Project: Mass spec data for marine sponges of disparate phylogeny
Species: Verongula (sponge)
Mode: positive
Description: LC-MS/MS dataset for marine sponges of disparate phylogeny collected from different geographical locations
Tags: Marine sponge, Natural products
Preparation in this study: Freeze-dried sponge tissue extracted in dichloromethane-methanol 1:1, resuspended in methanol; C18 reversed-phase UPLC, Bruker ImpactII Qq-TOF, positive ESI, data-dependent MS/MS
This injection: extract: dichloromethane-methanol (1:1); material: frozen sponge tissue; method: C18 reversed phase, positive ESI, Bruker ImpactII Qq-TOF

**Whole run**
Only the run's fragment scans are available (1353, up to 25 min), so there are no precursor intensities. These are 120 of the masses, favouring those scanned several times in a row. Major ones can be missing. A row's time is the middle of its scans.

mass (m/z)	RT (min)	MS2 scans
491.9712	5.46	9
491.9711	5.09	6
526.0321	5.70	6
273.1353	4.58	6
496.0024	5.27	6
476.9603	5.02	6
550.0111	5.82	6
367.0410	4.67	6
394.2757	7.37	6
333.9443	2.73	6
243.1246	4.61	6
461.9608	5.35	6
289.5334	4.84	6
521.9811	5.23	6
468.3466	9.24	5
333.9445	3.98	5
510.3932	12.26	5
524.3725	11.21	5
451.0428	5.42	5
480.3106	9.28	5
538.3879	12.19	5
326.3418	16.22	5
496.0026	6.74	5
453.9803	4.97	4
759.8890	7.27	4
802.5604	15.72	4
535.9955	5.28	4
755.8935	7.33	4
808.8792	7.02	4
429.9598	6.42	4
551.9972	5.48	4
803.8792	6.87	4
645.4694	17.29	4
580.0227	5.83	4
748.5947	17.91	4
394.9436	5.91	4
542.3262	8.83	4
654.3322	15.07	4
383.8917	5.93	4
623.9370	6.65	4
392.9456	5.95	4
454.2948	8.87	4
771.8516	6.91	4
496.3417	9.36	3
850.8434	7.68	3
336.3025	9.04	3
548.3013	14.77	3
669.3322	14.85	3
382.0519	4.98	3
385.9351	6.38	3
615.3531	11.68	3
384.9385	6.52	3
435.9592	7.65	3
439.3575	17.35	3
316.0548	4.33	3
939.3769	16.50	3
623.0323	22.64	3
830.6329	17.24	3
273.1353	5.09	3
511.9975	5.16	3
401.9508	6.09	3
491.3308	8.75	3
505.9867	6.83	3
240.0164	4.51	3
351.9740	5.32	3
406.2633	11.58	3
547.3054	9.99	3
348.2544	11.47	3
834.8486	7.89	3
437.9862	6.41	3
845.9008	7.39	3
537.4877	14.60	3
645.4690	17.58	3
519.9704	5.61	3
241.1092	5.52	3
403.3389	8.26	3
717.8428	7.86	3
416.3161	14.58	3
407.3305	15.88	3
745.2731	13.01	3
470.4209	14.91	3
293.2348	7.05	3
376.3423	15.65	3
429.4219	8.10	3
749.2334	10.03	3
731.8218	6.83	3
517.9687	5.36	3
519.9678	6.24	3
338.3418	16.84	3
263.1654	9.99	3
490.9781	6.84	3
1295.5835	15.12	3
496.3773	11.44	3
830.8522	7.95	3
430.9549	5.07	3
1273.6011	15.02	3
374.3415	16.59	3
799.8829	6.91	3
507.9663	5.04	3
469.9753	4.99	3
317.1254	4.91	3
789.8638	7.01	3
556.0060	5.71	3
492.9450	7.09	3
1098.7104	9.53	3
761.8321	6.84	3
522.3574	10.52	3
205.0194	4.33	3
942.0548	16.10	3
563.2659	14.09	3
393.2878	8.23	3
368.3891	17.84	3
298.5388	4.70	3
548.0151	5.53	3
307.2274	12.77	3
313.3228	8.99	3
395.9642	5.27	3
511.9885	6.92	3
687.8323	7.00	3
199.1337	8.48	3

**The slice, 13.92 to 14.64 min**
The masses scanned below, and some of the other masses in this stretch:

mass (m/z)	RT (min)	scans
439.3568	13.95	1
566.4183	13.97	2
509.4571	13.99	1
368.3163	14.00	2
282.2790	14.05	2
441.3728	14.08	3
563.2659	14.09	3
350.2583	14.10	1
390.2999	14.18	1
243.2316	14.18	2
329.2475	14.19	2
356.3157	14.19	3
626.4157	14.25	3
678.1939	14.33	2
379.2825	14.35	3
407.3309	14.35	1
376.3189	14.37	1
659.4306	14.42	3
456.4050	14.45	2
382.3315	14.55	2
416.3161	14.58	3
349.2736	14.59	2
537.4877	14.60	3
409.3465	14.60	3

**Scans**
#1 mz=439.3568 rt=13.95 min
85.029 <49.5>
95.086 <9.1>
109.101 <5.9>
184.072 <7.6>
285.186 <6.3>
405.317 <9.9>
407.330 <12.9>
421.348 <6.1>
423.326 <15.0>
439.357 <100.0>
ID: Tentative composition C30H47O2+.
Peaks:
439.357 C30H47O2+ (precursor)
423.326 C29H43O2+
421.348 C30H45O+
407.330 C29H43O+
405.317 C29H41O+
285.186 C19H25O2+
109.101 C8H13+
95.086 C7H11+
85.029 C4H5O2+

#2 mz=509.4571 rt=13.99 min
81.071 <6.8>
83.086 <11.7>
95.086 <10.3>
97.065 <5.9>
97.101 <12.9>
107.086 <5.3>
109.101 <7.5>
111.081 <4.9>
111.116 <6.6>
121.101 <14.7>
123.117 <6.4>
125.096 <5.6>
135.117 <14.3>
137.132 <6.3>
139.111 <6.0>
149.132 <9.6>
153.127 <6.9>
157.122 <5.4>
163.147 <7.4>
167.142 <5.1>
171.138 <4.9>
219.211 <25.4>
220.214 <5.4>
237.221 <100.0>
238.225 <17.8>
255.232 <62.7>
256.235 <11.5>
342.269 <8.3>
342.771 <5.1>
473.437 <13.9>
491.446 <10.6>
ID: The ion is C32H61O4+.
Peaks:
491.446 C32H59O3+
473.437 C32H57O2+
255.232 C16H31O2+
237.221 C16H29O+
219.211 C16H27+
171.138 C10H19O2+
167.142 C11H19O+
163.147 C12H19+
157.122 C9H17O2+
153.127 C10H17O+
149.132 C11H17+
139.111 C9H15O+
137.132 C10H17+
135.117 C10H15+
125.096 C8H13O+
123.117 C9H15+
121.101 C9H13+
111.116 C8H15+
111.081 C7H11O+
109.101 C8H13+
107.086 C8H11+
97.101 C7H13+
97.065 C6H9O+
95.086 C7H11+
83.086 C6H11+
81.071 C6H9+

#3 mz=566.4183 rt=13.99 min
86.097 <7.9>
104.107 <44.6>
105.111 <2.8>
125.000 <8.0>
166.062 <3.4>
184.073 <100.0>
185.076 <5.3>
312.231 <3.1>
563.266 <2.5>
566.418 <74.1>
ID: Level 3: LPC 21:0 | C29H60NO7P | [M+H]+. Branching and the place of the chain on the backbone are not determined.
Peaks:
566.418 C29H61NO7P+ (precursor)
184.073 C5H15NO4P+
125.000 C2H6O4P+
104.107 C5H14NO+
86.097 C5H12N+

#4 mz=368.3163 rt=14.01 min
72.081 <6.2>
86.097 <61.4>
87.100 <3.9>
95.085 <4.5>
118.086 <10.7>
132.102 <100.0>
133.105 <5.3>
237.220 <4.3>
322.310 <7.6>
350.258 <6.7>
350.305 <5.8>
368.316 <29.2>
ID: Lipid FA 16:1 amide of leucine (C22H41NO3, [M+H]+), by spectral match. Class: N-acyl amide.
Peaks:
368.316 C22H42NO3+ (precursor)
350.305 C22H40NO2+
322.310 C21H40NO+
237.220 C16H29O+
132.102 C6H14NO2+
95.085 C7H11+
86.097 C5H12N+

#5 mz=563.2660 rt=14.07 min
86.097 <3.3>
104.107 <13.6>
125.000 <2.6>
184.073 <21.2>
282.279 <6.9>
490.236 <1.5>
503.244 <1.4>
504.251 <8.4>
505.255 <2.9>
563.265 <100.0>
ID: Fragments with one fitting formula: 104.107 C5H14NO+, 86.097 C5H12N+. No confident formula. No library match.

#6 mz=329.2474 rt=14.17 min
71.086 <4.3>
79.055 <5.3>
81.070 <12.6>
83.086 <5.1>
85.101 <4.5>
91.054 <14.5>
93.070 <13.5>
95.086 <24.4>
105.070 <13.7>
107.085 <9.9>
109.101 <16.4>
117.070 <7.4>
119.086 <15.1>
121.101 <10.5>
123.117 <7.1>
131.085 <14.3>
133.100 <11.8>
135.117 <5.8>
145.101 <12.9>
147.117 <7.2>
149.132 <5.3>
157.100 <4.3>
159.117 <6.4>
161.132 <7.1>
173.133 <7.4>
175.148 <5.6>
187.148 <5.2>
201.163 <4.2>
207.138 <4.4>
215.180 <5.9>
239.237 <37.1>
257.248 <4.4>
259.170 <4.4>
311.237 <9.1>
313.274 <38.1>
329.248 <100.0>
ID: The ion is C22H33O2+.
Peaks:
329.248 C22H33O2+ (precursor)
311.237 C22H31O+
259.170 C17H23O2+
215.180 C16H23+
207.138 C13H19O2+
201.163 C15H21+
187.148 C14H19+
175.148 C13H19+
173.133 C13H17+
161.132 C12H17+
159.117 C12H15+
157.100 C12H13+
149.132 C11H17+
147.117 C11H15+
145.101 C11H13+
135.117 C10H15+
133.100 C10H13+
131.085 C10H11+
123.117 C9H15+
121.101 C9H13+
119.086 C9H11+
117.070 C9H9+
109.101 C8H13+
107.085 C8H11+
105.070 C8H9+
95.086 C7H11+
93.070 C7H9+
91.054 C7H7+
85.101 C6H13+
83.086 C6H11+
81.070 C6H9+
79.055 C6H7+
71.086 C5H11+

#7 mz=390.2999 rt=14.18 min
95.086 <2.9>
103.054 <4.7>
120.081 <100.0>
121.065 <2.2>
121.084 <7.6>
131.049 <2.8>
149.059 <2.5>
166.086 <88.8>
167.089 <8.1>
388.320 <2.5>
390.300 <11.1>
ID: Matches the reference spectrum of Phe-C15:0. Formula C24H39NO3, ion [M+H]+, structure C(=O)(CCCCCCCCCCCCCC)NC(Cc1ccccc1)C(=O)O. Branching and double-bond position are not determined by this spectrum.
Peaks:
390.300 C24H40NO3+ (precursor)
166.086 C9H12NO2+
149.059 C9H9O2+
131.049 C9H7O+
120.081 C8H10N+
103.054 C8H7+
95.086 C7H11+

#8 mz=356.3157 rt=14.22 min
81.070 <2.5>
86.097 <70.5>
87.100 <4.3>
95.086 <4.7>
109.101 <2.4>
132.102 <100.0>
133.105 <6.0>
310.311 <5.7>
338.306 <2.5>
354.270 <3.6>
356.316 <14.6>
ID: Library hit: CCCCCCCCCCCCCCC(=O)NC(CC(C)C)C(=O)O; C21H41NO3; [M+H]+. Chain isomers are possible.
Peaks:
356.316 C21H42NO3+ (precursor)
132.102 C6H14NO2+
109.101 C8H13+
95.086 C7H11+
86.097 C5H12N+
81.070 C6H9+

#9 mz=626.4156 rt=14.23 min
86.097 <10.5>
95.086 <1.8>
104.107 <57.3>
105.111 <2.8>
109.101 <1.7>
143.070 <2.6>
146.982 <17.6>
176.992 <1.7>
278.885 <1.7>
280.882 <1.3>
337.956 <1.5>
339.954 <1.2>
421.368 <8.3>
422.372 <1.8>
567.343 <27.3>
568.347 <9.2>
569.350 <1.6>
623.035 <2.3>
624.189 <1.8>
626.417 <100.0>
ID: Probably LPC 24:2, C32H62NO7P, as [M+Na]+.
Peaks:
626.417 C32H62NNaO7P+ (precursor)
567.343 C29H53NaO7P+
146.982 C2H5NaO4P+
143.070 C7H11O3+
104.107 C5H14NO+
86.097 C5H12N+

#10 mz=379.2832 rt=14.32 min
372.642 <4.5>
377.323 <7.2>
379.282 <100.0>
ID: Tentative composition C23H39O4+. This scan alone may not settle the call.

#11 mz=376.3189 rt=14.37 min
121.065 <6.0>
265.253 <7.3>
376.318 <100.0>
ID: Tentative composition C24H42NO2+. This ion alone may not settle the call.
Peaks:
376.318 C24H42NO2+ (precursor)
265.253 C18H33O+
121.065 C8H9O+

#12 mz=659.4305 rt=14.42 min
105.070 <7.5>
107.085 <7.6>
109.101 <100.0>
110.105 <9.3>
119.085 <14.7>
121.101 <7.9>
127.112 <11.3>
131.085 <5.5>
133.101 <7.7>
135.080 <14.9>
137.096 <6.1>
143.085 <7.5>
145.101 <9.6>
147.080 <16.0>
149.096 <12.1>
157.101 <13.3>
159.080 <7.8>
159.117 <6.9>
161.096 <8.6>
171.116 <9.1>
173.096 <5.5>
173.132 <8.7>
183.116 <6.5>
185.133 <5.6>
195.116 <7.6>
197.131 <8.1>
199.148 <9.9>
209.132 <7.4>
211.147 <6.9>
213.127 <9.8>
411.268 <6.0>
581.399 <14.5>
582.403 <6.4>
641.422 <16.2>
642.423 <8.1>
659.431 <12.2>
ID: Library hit: Fucoxanthin; C42H58O6; [M+H]+; C(C=CC=C(C)C=CC=C(C)C=C=C1C(C)(C)CC(OC(C)=O)CC1(C)O)=C(C)C=CC=C(C)C(=O)CC12OC1(C)CC(O)CC2(C)C. Stereochemistry is not determined. Belongs to Lipids and lipid-like molecules > Prenol lipids.
Peaks:
659.431 C42H59O6+ (precursor)
411.268 C30H35O+
213.127 C15H17O+
211.147 C16H19+
209.132 C16H17+
199.148 C15H19+
197.131 C15H17+
195.116 C15H15+
185.133 C14H17+
183.116 C14H15+
173.132 C13H17+
173.096 C12H13O+
171.116 C13H15+
161.096 C11H13O+
159.117 C12H15+
159.080 C11H11O+
157.101 C12H13+
149.096 C10H13O+
147.080 C10H11O+
145.101 C11H13+
143.085 C11H11+
137.096 C9H13O+
135.080 C9H11O+
133.101 C10H13+
131.085 C10H11+
127.112 C8H15O+
121.101 C9H13+
119.085 C9H11+
109.101 C8H13+
107.085 C8H11+
105.070 C8H9+

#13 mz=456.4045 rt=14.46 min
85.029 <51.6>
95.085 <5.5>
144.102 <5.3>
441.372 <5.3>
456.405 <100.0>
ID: Tentative composition C27H54NO4+. Likely class: Fatty Acyls.
Peaks:
456.405 C27H54NO4+ (precursor)
144.102 C7H14NO2+
95.085 C7H11+
85.029 C4H5O2+

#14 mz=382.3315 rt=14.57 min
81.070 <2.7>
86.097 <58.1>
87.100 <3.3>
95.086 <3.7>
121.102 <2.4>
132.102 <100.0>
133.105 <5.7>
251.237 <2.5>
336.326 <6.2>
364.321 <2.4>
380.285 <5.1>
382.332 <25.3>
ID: C23H44NO3+; most likely C23H43NO3 as [M+H]+. No structure assigned. Likely class: Carboxylic acids and derivatives.
Peaks:
382.332 C23H44NO3+ (precursor)
336.326 C22H42NO+
132.102 C6H14NO2+
86.097 C5H12N+

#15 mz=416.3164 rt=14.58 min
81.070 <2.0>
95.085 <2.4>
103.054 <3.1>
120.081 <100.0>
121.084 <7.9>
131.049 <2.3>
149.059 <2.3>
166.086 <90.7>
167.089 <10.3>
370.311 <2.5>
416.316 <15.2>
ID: Probably FA 17:1 amide of phenylalanine, C26H41NO3, as [M+H]+.
Peaks:
416.316 C26H42NO3+ (precursor)
166.086 C9H12NO2+
120.081 C8H10N+

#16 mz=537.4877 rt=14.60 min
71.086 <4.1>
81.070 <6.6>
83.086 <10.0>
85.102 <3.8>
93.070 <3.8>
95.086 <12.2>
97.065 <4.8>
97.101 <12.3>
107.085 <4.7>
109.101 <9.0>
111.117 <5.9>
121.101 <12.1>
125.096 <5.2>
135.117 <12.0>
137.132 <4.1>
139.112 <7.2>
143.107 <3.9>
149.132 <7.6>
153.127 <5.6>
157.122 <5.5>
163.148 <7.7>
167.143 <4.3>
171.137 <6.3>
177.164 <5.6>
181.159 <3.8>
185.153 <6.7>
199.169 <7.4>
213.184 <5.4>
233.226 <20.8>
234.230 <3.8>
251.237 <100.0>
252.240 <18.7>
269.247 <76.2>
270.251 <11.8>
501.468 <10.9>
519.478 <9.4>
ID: The ion is C34H65O4+. Likely class: Fatty Acyls.
Peaks:
519.478 C34H63O3+
501.468 C34H61O2+
269.247 C17H33O2+
251.237 C17H31O+
233.226 C17H29+
213.184 C13H25O2+
199.169 C12H23O2+
185.153 C11H21O2+
177.164 C13H21+
171.137 C10H19O2+
167.143 C11H19O+
163.148 C12H19+
157.122 C9H17O2+
153.127 C10H17O+
149.132 C11H17+
139.112 C9H15O+
137.132 C10H17+
135.117 C10H15+
125.096 C8H13O+
121.101 C9H13+
111.117 C8H15+
109.101 C8H13+
107.085 C8H11+
97.101 C7H13+
97.065 C6H9O+
95.086 C7H11+
83.086 C6H11+
81.070 C6H9+
71.086 C5H11+

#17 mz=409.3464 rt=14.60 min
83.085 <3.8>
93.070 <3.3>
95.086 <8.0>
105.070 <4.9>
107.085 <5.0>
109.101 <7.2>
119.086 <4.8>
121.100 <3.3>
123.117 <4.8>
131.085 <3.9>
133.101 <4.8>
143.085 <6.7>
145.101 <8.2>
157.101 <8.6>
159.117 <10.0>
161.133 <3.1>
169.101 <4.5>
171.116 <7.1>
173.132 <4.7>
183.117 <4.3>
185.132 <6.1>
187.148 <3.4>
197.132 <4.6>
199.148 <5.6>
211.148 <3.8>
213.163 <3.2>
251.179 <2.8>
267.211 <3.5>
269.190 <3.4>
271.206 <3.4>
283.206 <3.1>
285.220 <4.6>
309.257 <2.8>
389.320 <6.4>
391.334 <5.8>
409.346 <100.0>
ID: The ion is C29H45O+. Likely class: Steroids and steroid derivatives.
Peaks:
409.346 C29H45O+ (precursor)
391.334 C29H43+
309.257 C23H33+
285.220 C20H29O+
283.206 C20H27O+
271.206 C19H27O+
269.190 C19H25O+
267.211 C20H27+
251.179 C19H23+
213.163 C16H21+
211.148 C16H19+
199.148 C15H19+
197.132 C15H17+
187.148 C14H19+
185.132 C14H17+
183.117 C14H15+
173.132 C13H17+
171.116 C13H15+
169.101 C13H13+
161.133 C12H17+
159.117 C12H15+
157.101 C12H13+
145.101 C11H13+
143.085 C11H11+
133.101 C10H13+
131.085 C10H11+
123.117 C9H15+
121.100 C9H13+
119.086 C9H11+
109.101 C8H13+
107.085 C8H11+
105.070 C8H9+
95.086 C7H11+
93.070 C7H9+
83.085 C6H11+

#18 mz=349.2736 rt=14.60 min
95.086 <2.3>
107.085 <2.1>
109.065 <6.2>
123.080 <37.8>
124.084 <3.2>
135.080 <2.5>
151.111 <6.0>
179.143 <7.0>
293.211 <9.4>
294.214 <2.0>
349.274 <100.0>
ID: C22H37O3+; most likely C22H36O3 as [M+H]+. No structure assigned.
Ranked candidates for C22H36O3 [M+H]+:
0.33 12,15-Epoxy-13,14-dimethyleicosa-10,12,14-trienoic acid, CCCCCc1oc(C=CCCCCCCCCC(=O)O)c(C)c1C
0.67 something else
Peaks:
349.274 C22H37O3+ (precursor)
293.211 C18H29O3+
179.143 C12H19O+
151.111 C10H15O+
135.080 C9H11O+
123.080 C8H11O+
109.065 C7H9O+
107.085 C8H11+
95.086 C7H11+

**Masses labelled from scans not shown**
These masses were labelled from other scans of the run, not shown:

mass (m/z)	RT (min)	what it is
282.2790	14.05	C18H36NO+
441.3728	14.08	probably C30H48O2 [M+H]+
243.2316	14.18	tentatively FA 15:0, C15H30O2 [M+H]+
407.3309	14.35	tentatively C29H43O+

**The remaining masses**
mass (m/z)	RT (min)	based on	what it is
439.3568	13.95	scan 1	tentatively C30H47O2+
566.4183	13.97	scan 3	LPC 21:0, C29H60NO7P [M+H]+
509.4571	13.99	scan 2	C32H61O4+
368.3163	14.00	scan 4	putatively FA 16:1 amide of leucine, C22H41NO3 [M+H]+
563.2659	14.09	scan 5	unlabelled
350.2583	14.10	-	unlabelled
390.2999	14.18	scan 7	putatively Phe-C15:0 or an isomer, C24H39NO3 [M+H]+
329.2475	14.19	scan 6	C22H33O2+
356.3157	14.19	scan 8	putatively CCCCCCCCCCCCCCC(=O)NC(CC(C)C)C(=O)O or an isomer, C21H41NO3 [M+H]+
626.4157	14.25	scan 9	likely LPC 24:2, C32H62NO7P [M+Na]+
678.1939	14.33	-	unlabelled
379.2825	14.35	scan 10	tentatively C23H39O4+
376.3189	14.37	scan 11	tentatively C24H42NO2+
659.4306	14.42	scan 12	putatively Fucoxanthin, C42H58O6 [M+H]+
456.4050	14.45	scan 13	tentatively C27H54NO4+
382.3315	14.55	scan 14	probably C23H43NO3 [M+H]+
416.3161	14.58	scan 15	likely FA 17:1 amide of phenylalanine, C26H41NO3 [M+H]+
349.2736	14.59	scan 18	probably C22H36O3 [M+H]+
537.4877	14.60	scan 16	C34H65O4+
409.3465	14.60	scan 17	C29H45O+